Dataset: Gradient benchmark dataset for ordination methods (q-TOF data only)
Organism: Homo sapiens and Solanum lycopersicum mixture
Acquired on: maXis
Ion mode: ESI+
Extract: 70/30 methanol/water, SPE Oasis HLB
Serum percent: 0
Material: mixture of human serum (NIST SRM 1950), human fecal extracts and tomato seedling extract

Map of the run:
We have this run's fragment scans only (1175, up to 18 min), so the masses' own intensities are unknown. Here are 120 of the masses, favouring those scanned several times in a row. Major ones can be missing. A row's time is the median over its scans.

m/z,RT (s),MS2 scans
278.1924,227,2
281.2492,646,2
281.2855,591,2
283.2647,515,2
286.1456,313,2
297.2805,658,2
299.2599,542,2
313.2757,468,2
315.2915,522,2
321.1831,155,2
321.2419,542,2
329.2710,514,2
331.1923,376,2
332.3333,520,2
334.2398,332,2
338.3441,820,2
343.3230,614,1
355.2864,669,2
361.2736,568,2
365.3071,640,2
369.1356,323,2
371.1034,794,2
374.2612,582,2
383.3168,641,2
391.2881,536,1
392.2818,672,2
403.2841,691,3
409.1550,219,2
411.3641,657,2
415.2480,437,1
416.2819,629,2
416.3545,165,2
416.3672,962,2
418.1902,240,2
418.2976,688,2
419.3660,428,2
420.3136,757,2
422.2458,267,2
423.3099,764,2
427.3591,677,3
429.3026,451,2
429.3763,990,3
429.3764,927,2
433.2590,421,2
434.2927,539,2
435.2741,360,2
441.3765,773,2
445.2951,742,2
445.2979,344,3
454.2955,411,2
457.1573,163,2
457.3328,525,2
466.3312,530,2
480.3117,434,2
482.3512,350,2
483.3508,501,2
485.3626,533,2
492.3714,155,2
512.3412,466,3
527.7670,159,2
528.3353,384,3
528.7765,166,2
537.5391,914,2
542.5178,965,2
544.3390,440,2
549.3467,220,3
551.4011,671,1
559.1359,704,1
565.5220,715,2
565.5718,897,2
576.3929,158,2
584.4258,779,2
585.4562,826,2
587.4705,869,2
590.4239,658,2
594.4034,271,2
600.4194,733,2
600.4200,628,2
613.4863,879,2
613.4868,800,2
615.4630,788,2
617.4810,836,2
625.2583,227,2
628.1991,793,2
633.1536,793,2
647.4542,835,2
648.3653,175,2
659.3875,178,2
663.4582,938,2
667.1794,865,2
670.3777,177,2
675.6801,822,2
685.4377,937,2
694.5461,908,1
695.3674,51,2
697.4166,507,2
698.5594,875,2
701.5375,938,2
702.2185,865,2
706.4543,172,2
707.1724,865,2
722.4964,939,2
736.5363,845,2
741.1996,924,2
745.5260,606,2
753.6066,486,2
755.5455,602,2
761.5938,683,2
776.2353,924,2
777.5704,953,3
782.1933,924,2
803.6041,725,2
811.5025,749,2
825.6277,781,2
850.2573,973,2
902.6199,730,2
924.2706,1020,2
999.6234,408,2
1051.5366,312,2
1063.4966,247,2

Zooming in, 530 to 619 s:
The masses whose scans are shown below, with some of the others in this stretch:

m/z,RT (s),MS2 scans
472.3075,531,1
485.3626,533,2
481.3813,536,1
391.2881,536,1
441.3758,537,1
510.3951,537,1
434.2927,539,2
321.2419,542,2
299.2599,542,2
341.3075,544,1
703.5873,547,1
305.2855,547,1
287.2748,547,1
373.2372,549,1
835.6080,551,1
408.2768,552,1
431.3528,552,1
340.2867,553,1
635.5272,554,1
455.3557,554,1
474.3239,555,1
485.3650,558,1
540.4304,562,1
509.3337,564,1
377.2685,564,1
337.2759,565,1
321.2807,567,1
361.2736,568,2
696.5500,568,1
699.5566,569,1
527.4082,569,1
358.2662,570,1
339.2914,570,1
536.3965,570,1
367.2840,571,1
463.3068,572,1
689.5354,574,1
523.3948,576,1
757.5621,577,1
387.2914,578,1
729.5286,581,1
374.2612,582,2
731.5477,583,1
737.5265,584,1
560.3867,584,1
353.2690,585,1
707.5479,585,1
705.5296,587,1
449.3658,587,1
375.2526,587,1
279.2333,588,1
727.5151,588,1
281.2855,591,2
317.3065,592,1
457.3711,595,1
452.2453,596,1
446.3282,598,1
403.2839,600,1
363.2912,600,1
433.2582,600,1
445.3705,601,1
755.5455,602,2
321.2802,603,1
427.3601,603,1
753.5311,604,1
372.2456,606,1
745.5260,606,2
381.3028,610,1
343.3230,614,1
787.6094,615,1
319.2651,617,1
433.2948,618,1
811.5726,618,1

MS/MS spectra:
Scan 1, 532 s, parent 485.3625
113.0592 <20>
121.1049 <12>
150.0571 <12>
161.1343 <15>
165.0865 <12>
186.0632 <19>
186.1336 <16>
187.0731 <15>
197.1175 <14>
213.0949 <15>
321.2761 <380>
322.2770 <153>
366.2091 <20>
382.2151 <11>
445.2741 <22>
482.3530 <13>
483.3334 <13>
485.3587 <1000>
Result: C29H50NaO4+; most likely C29H50O4 as [M+Na]+. No structure assigned. Likely class: Prenol lipids. Another ion of the same compound would help confirm this.
Peaks:
  113.0592 = C6H9O2+
  321.2761 = C19H38NaO2+
  485.3587 = C29H50NaO4+ (precursor)

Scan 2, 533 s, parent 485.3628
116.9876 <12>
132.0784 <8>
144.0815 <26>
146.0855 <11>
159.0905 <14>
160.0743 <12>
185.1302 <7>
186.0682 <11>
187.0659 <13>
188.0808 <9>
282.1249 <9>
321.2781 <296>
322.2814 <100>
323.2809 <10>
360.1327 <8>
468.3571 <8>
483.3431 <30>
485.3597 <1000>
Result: C29H50NaO4+; most likely C29H50O4 as [M+Na]+. No structure assigned. Likely class: Prenol lipids. Another ion of the same compound would help confirm this.

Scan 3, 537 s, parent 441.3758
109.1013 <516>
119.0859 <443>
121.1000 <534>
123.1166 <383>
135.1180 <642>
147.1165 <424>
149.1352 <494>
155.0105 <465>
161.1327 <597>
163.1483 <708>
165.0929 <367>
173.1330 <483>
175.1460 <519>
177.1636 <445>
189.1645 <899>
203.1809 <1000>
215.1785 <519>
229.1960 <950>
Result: Ion formula C30H49O2+; adduct and structure open. Likely class: Prenol lipids.
Peaks:
  109.1013 = C8H13+
  119.0859 = C9H11+
  123.1166 = C9H15+
  147.1165 = C11H15+
  161.1327 = C12H17+
  163.1483 = C12H19+
  173.1330 = C13H17+
  177.1636 = C13H21+
  189.1645 = C14H21+
  215.1785 = C16H23+
  229.1960 = C17H25+

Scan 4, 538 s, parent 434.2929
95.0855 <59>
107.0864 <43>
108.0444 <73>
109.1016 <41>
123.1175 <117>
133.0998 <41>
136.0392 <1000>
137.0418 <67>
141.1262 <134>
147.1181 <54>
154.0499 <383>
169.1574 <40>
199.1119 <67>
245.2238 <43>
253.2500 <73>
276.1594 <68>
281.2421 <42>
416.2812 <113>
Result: C25H40NO5+; most likely C25H39NO5 as [M+H]+. No structure assigned. Likely class: Benzene and substituted derivatives.
Peaks:
  95.0855 = C7H11+
  107.0864 = C8H11+
  108.0444 = C6H6NO+
  109.1016 = C8H13+
  123.1175 = C9H15+
  136.0392 = C7H6NO2+
  154.0499 = C7H8NO3+
  199.1119 = C14H15O+
  276.1594 = C16H22NO3+
  416.2812 = C25H38NO4+ loss of H2O

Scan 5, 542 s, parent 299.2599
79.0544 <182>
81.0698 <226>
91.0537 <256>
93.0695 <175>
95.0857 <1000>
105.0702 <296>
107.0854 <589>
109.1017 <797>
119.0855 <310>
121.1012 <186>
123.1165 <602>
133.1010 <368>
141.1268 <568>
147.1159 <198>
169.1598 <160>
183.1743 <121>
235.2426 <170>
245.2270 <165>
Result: Level 3: related to the [M+H]+ ion of 8-hydroxy-8-(3-octyloxiran-2-yl)octanoic acid, CCCCCCCCC1OC1C(O)CCCCCCC(=O)O, with -O (-15.9949 Da). Formula C18H34O3, [M+H]+. The formula is firmer than the structure.
Peaks:
  79.0544 = C6H7+
  81.0698 = C6H9+
  91.0537 = C7H7+
  93.0695 = C7H9+
  95.0857 = C7H11+
  105.0702 = C8H9+
  107.0854 = C8H11+
  109.1017 = C8H13+
  119.0855 = C9H11+
  121.1012 = C9H13+
  123.1165 = C9H15+
  133.1010 = C10H13+
  141.1268 = C9H17O+
  169.1598 = C11H21O+
  235.2426 = C17H31+ loss of CH2O2 + H2O
  245.2270 = C18H29+ loss of 3 H2O

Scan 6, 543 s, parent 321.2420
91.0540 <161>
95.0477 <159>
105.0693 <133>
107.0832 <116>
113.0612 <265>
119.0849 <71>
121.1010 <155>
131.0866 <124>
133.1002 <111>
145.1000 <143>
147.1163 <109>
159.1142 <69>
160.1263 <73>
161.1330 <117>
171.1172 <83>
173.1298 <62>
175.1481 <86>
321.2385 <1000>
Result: Elutes with scan 5, and together they fit one molecule, C18H34O3, as [M+H]+ there and [M+Na]+ here. So this ion is probably C18H34NaO3+.

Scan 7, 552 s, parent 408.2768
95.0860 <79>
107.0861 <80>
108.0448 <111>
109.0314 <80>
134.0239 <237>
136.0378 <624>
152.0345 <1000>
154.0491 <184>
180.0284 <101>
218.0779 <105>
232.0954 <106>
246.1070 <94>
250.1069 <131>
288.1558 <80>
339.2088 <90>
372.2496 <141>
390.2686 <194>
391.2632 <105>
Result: C23H38NO5+; most likely C23H37NO5 as [M+H]+. No structure assigned.
Peaks:
  95.0860 = C7H11+
  107.0861 = C8H11+
  108.0448 = C6H6NO+
  134.0239 = C7H4NO2+
  152.0345 = C7H6NO3+
  154.0491 = C7H8NO3+
  180.0284 = C8H6NO4+
  250.1069 = C13H16NO4+

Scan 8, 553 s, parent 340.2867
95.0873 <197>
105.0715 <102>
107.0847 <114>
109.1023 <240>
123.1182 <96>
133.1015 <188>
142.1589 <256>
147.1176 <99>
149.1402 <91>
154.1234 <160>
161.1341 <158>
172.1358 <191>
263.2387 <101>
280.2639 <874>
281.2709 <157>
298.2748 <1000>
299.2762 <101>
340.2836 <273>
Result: Ion formula probably C20H38NO3+.
Peaks:
  107.0847 = C8H11+
  133.1015 = C10H13+
  142.1589 = C9H20N+
  147.1176 = C11H15+
  154.1234 = C9H16NO+
  263.2387 = C18H31O+ loss of C2H7NO2
  280.2639 = C18H34NO+ loss of C2H4O2
  298.2748 = C18H36NO2+ loss of C2H2O
  340.2836 = C20H38NO3+ (precursor)

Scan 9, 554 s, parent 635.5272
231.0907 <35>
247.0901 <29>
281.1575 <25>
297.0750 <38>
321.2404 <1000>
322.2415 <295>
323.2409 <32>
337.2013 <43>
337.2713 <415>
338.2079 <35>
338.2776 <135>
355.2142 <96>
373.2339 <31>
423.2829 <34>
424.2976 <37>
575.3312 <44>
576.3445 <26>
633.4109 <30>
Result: Ion formula probably C39H71O6+. A better scan would help confirm this.

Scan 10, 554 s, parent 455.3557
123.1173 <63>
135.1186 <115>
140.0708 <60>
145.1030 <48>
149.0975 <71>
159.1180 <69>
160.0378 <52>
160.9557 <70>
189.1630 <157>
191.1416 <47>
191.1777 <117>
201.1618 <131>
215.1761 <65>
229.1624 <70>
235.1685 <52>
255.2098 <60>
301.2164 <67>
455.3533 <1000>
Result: Ion formula C30H47O3+; adduct and structure open.

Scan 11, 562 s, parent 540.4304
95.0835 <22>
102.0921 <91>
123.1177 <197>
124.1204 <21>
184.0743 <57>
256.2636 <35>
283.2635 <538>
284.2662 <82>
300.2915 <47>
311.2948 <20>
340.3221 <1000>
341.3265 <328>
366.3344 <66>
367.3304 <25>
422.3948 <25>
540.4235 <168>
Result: C31H58NO6+; most likely C31H57NO6 as [M+H]+. No structure assigned.
Ranked candidates for C31H57NO6 [M+H]+:
  CCCCCCCCCCCCCCCC(=O)OCCN1C(C)(C)CC(OC(=O)CCC(=O)O)CC1(C)C (in silico) (23%)
  none of these (77%)
Peaks:
  102.0921 = C5H12NO+
  123.1177 = C9H15+
  283.2635 = C18H35O2+
  300.2915 = C18H38NO2+
  340.3221 = C21H42NO2+
  540.4235 = C31H58NO6+ (precursor)

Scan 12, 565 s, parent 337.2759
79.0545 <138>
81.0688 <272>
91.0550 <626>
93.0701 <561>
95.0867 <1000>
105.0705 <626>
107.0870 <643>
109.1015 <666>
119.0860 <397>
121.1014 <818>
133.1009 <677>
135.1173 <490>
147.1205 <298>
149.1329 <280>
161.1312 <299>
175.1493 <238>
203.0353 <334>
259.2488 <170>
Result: Ion formula C21H37O3+; adduct and structure open.
Peaks:
  79.0545 = C6H7+
  91.0550 = C7H7+
  93.0701 = C7H9+
  105.0705 = C8H9+
  109.1015 = C8H13+
  119.0860 = C9H11+
  121.1014 = C9H13+
  133.1009 = C10H13+
  135.1173 = C10H15+
  149.1329 = C11H17+
  175.1493 = C13H19+

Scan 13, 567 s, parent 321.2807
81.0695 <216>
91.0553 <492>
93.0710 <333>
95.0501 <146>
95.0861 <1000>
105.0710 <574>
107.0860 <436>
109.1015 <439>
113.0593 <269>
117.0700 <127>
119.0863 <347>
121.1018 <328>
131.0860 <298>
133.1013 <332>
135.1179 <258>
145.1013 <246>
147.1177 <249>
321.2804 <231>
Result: C21H37O2+; most likely C21H36O2 as [M+H]+. No structure assigned.
Ranked candidates for C21H36O2 [M+H]+:
  pregnanediol, CC(O)C1CCC2C3CCC4CC(O)CCC4(C)C3CCC12C (12%)
  bolasterone m, CC1CC2CC(O)CCC2(C)C2CCC3(C)C(CCC3(C)O)C12 (6%)
  CC12CCCC(CO)C1CCC1C2CCC2(C)C1CCC2(C)O (4%)
  none of these (78%)
Peaks:
  81.0695 = C6H9+
  91.0553 = C7H7+
  95.0501 = C6H7O+
  95.0861 = C7H11+
  105.0710 = C8H9+
  107.0860 = C8H11+
  109.1015 = C8H13+
  113.0593 = C6H9O2+
  117.0700 = C9H9+
  119.0863 = C9H11+
  121.1018 = C9H13+
  131.0860 = C10H11+
  133.1013 = C10H13+
  135.1179 = C10H15+
  145.1013 = C11H13+
  147.1177 = C11H15+
  321.2804 = C21H37O2+ (precursor)

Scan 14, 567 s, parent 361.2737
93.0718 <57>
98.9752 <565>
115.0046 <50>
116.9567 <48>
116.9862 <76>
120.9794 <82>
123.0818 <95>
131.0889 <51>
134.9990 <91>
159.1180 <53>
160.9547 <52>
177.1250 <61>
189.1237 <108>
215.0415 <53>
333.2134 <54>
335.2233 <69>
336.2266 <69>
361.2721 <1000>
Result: Ion formula C21H38NaO3+; adduct and structure open. Another ion of the same compound would help confirm this.

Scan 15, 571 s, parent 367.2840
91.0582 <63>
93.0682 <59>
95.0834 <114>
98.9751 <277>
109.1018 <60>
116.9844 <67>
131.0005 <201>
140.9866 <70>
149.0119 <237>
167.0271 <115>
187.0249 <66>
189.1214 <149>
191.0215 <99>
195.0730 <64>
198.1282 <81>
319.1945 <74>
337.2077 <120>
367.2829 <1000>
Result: Small ions: 109.1018 C8H13+. Formula: undetermined. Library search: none.

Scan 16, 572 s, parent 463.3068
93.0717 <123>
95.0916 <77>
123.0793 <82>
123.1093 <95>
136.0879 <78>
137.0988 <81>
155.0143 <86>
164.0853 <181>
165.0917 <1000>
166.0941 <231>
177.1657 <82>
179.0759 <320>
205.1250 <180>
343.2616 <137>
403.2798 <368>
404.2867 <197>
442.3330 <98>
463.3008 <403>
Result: Ion formula probably C27H43O6+. Some main peaks are unassigned, so the spectrum may be mixed.

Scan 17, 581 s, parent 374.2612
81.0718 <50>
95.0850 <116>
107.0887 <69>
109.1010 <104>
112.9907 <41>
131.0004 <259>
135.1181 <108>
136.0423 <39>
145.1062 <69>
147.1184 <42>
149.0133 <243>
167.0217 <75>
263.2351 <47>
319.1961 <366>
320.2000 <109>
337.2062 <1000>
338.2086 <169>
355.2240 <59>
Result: Small ions: 109.1010 C8H13+, 95.0850 C7H11+. Formula: undetermined. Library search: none.

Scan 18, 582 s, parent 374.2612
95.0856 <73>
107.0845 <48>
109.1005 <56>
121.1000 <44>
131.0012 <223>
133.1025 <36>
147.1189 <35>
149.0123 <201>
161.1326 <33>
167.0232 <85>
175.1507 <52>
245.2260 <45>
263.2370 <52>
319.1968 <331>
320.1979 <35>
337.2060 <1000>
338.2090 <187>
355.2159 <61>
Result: Small ions: 109.1005 C8H13+, 95.0856 C7H11+. Formula: undetermined. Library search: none.

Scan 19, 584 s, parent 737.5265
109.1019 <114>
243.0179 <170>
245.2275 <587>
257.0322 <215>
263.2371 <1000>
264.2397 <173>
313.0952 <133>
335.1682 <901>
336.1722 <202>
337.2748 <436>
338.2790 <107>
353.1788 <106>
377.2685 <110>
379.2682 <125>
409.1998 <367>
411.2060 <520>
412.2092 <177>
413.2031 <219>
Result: Small ions: 109.1019 C8H13+. Formula: undetermined. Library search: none.

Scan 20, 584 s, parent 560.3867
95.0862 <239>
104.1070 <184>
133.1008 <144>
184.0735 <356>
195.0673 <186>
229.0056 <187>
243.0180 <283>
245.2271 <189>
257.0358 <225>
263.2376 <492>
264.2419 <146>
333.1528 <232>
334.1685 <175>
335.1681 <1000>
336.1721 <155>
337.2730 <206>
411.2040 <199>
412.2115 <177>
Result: Small ions: 133.1008 C10H13+, 104.1070 C5H14NO+, 95.0862 C7H11+. Often a marker: 104.1070 (choline); isomers are possible. Formula: undetermined. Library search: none.

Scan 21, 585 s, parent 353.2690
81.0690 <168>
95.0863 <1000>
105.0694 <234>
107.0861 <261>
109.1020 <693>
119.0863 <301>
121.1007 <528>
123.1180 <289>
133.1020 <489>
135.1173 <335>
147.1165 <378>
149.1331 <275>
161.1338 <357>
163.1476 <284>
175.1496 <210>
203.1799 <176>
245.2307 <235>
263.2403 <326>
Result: Ion formula probably C21H37O4+.
Peaks:
  81.0690 = C6H9+
  95.0863 = C7H11+
  105.0694 = C8H9+
  107.0861 = C8H11+
  109.1020 = C8H13+
  119.0863 = C9H11+
  121.1007 = C9H13+
  133.1020 = C10H13+
  135.1173 = C10H15+
  147.1165 = C11H15+
  149.1331 = C11H17+
  163.1476 = C12H19+
  203.1799 = C15H23+

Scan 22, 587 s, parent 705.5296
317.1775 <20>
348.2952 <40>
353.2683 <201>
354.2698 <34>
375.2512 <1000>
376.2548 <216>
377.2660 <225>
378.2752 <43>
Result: Ion formula probably C42H73O8+. Another ion of the same compound would help confirm this.
Peaks:
  353.2683 = C21H37O4+
  375.2512 = C23H35O4+

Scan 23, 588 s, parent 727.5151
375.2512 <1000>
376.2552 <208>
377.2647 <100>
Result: Ion formula probably C42H72NaO8+.
Peaks:
  375.2512 = C21H36NaO4+
  377.2647 = C21H38NaO4+

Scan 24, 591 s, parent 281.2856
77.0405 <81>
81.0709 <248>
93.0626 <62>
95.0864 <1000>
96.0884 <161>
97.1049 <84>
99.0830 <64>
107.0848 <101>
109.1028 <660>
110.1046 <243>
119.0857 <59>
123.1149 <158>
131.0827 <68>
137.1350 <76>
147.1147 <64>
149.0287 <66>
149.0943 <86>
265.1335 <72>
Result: C19H37O+; most likely C19H36O as [M+H]+. No structure assigned. A better scan would help confirm this.
Peaks:
  81.0709 = C6H9+
  95.0864 = C7H11+
  107.0848 = C8H11+

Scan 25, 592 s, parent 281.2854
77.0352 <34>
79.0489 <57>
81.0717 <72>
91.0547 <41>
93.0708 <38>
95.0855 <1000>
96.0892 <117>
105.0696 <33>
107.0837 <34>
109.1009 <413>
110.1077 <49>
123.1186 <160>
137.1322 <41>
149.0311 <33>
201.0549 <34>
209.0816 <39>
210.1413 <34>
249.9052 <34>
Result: Ion formula C19H37O+; adduct and structure open. Another ion of the same compound would help confirm this.
Peaks:
  95.0855 = C7H11+
  109.1009 = C8H13+
  137.1322 = C10H17+

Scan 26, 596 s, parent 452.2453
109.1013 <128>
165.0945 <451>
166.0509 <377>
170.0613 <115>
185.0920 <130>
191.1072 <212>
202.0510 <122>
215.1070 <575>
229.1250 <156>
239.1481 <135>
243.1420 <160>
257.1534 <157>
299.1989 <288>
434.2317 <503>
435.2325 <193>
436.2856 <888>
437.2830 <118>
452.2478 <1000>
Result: Mass differences fit H2O to 434.2317. Small ions: 109.1013 C8H13+. Formula: undetermined. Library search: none.

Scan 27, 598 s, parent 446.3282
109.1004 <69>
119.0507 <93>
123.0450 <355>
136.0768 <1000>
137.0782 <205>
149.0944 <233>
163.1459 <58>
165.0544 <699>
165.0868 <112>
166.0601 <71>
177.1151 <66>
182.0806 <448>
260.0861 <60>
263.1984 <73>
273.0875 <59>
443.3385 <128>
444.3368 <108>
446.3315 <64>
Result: Ion formula C27H44NO4+; adduct and structure open. A better scan would help confirm this.
Peaks:
  109.1004 = C8H13+
  123.0450 = C7H7O2+
  136.0768 = C8H10NO+
  165.0544 = C9H9O3+
  182.0806 = C9H12NO3+
  446.3315 = C27H44NO4+ (precursor)

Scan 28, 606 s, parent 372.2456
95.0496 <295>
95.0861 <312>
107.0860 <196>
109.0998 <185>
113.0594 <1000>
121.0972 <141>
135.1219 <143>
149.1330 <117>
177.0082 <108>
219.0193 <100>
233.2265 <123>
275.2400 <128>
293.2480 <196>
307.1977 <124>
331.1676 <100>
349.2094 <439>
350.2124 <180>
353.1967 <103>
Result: Small ions: 149.1330 C11H17+, 121.0972 C4H13N2O2+, 107.0860 C8H11+, 95.0861 C7H11+, 95.0496 C6H7O+. Formula: undetermined. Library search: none.

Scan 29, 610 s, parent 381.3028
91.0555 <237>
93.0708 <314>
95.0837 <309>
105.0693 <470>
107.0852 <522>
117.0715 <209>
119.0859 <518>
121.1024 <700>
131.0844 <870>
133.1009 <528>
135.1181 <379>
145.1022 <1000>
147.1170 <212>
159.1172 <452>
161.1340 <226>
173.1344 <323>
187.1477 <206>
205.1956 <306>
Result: Tentatively the lipid MG 20:3 (C23H40O4, [M+H]+).
Peaks:
  93.0708 = C7H9+
  105.0693 = C8H9+
  107.0852 = C8H11+
  119.0859 = C9H11+
  133.1009 = C10H13+
  145.1022 = C11H13+
  147.1170 = C11H15+
  159.1172 = C12H15+
  187.1477 = C14H19+
  205.1956 = C15H25+

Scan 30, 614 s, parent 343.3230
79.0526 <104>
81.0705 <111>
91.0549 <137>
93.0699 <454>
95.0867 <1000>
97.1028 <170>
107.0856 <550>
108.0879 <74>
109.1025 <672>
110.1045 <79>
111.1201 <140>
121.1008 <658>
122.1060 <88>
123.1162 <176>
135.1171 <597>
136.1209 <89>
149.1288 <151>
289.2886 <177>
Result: Mass differences fit 3 H2O to 289.2886. Small ions: 135.1171 C10H15+, 123.1162 C9H15+, 121.1008 C9H13+, 107.0856 C8H11+, 93.0699 C7H9+, 91.0549 C7H7+, 81.0705 C6H9+. Formula: undetermined. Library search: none.

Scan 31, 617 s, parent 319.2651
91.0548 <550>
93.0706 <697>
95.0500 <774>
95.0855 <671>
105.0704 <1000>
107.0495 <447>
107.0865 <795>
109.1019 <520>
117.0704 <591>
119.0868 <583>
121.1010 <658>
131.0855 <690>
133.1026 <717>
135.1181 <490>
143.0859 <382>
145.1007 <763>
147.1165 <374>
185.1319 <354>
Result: Tentatively the lipid FA 20:4 methyl ester (C21H34O2, [M+H]+).
Peaks:
  91.0548 = C7H7+
  93.0706 = C7H9+
  95.0500 = C6H7O+
  95.0855 = C7H11+
  105.0704 = C8H9+
  107.0495 = C7H7O+
  107.0865 = C8H11+
  109.1019 = C8H13+
  117.0704 = C9H9+
  121.1010 = C9H13+
  131.0855 = C10H11+
  143.0859 = C11H11+
  145.1007 = C11H13+
  147.1165 = C11H15+

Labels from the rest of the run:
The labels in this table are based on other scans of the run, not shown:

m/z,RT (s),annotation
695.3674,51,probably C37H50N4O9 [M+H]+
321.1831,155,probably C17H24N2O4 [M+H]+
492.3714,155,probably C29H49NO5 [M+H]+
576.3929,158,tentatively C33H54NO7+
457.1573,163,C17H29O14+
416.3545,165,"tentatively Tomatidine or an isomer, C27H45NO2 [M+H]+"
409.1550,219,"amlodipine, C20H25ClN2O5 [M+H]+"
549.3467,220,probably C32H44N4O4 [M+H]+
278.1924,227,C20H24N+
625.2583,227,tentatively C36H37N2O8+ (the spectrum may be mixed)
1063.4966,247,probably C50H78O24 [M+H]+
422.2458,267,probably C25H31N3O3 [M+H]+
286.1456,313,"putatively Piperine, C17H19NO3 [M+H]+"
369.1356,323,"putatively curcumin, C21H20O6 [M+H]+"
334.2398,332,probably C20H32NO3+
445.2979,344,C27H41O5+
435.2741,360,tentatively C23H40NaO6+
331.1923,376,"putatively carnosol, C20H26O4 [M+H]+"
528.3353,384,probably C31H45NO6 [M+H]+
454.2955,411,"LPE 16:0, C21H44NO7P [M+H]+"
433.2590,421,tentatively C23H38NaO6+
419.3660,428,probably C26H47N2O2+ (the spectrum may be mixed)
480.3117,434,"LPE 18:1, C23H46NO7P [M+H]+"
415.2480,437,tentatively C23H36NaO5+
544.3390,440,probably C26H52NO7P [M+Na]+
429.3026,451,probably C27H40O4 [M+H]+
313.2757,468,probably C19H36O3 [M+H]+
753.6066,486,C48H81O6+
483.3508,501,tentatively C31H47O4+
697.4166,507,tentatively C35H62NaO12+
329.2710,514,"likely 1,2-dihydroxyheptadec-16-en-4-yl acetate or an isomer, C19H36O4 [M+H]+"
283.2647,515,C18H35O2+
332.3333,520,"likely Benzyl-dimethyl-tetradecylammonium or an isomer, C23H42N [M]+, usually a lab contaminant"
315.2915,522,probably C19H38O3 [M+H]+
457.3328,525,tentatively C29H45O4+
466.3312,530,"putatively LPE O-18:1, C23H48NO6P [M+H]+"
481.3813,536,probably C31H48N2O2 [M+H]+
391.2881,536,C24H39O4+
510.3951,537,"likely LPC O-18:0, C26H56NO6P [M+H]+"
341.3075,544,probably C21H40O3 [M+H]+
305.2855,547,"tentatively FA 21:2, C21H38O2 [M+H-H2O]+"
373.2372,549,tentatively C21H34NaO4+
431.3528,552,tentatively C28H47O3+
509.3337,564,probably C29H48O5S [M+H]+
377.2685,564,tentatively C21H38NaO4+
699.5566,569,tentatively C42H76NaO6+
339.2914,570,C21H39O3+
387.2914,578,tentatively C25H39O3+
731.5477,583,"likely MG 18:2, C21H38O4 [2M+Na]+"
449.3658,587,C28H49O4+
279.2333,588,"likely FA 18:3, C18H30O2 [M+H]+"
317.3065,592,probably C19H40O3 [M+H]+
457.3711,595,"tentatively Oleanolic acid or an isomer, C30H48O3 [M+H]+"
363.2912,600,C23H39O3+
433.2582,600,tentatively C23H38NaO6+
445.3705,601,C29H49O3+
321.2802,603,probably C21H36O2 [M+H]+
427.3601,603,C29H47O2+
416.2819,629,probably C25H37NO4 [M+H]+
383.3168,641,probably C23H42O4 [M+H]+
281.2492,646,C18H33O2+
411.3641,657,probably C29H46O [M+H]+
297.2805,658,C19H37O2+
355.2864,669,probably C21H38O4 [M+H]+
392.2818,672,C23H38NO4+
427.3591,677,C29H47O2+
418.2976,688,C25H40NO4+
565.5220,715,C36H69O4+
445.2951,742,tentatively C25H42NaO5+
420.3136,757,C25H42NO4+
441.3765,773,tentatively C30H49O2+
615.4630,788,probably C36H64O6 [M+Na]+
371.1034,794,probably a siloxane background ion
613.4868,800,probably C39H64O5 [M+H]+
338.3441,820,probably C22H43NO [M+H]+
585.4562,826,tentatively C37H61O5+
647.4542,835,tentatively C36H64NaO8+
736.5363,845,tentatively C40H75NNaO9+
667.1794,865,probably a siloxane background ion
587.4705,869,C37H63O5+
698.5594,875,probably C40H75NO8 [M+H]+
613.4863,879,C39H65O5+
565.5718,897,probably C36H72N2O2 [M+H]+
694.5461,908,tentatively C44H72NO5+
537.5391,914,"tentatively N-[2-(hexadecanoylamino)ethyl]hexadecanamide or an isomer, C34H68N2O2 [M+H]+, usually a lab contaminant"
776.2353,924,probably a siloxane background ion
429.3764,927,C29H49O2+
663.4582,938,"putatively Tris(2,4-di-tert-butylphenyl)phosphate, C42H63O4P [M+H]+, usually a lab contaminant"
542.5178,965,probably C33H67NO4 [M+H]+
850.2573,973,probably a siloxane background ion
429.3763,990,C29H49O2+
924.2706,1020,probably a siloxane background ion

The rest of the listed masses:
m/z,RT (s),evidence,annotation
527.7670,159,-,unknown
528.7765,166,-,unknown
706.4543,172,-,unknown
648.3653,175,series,"probably an ethoxylated polymer, one of a series with steps of C2H4O"
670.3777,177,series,"probably an ethoxylated polymer, one of a series with steps of C2H4O"
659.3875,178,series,"probably an ethoxylated polymer, one of a series with steps of C2H4O"
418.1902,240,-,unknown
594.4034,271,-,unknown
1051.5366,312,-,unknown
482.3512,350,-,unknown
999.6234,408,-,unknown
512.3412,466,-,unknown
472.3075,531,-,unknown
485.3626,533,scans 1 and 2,probably C29H50O4 [M+Na]+
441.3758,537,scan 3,C30H49O2+
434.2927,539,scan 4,probably C25H39NO5 [M+H]+
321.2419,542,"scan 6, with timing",probably [M+Na]+ of the molecule that gives 299.2599 (C18H34O3)
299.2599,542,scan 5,probably C18H34O3 [M+H]+
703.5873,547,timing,probably [2M+Na]+ of the molecule that gives 341.3075 (C21H40O3)
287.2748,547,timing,probably [M+H-2H2O]+ of the molecule that gives 305.2855 (tentatively FA 21:2)
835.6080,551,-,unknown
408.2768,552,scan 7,probably C23H37NO5 [M+H]+
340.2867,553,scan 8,tentatively C20H38NO3+
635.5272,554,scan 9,tentatively C39H71O6+
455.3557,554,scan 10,probably C30H47O3+
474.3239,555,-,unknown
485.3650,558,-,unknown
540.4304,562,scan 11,probably C31H57NO6 [M+H]+
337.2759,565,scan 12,C21H37O3+
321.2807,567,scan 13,probably C21H36O2 [M+H]+
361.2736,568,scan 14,probably C21H38NaO3+
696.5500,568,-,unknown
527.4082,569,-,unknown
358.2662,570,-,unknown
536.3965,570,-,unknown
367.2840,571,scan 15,unknown
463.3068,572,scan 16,tentatively C27H43O6+ (the spectrum may be mixed)
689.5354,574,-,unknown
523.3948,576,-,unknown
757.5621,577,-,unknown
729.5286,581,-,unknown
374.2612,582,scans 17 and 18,unknown
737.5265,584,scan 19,unknown
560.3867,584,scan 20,unknown
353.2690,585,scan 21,tentatively C21H37O4+
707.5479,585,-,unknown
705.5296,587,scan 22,tentatively C42H73O8+
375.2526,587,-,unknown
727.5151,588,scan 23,tentatively C42H72NaO8+
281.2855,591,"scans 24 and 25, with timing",probably [M+H-2H2O]+ of the molecule that gives 317.3065 (C19H40O3)
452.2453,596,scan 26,unknown
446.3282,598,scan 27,probably C27H44NO4+
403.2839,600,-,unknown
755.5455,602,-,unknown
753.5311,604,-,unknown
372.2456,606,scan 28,unknown
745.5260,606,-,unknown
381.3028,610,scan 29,"tentatively MG 20:3, C23H40O4 [M+H]+"
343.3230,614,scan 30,unknown
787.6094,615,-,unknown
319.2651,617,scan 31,"tentatively FA 20:4 methyl ester, C21H34O2 [M+H]+"
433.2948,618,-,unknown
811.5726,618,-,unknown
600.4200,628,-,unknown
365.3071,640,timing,probably [M+H-H2O]+ of the molecule that gives 383.3168 (C23H42O4)
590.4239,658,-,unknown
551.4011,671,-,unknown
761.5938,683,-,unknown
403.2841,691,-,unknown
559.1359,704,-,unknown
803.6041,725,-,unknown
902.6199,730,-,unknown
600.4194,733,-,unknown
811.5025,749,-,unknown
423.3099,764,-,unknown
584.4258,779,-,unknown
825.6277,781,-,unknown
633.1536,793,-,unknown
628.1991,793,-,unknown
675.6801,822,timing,probably [2M+H]+ of the molecule that gives 338.3441 (C22H43NO)
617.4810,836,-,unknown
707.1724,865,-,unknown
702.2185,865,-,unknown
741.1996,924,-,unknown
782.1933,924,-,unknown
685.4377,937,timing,"probably [M+Na]+ of the molecule that gives 663.4582 (putatively Tris(2,4-di-tert-butylphenyl)phosphate), usually a lab contaminant"
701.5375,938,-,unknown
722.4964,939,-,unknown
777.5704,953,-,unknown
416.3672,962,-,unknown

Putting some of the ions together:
- At 542 s, 2 masses probably come from one molecule, C18H34O3: 299.2599 [M+H]+ and 321.2419 [M+Na]+.
- At 544 s, 2 masses probably come from one molecule, C21H40O3: 341.3075 [M+H]+ and 703.5873 [2M+Na]+.
- At 547 s, 2 masses probably come from one molecule, tentatively FA 21:2 (C21H38O2): 305.2855 [M+H-H2O]+ and 287.2748 [M+H-2H2O]+.
- At 592 s, 2 masses probably come from one molecule, C19H40O3: 317.3065 [M+H]+ and 281.2855 [M+H-2H2O]+.
- At 641 s, 2 masses probably come from one molecule, C23H42O4: 383.3168 [M+H]+ and 365.3071 [M+H-H2O]+.
- At 820 s, 2 masses probably come from one molecule, C22H43NO: 338.3441 [M+H]+ and 675.6801 [2M+H]+.
- At 938 s, 2 masses probably come from one molecule, putatively Tris(2,4-di-tert-butylphenyl)phosphate (C42H63O4P), usually a lab contaminant: 663.4582 [M+H]+ and 685.4377 [M+Na]+.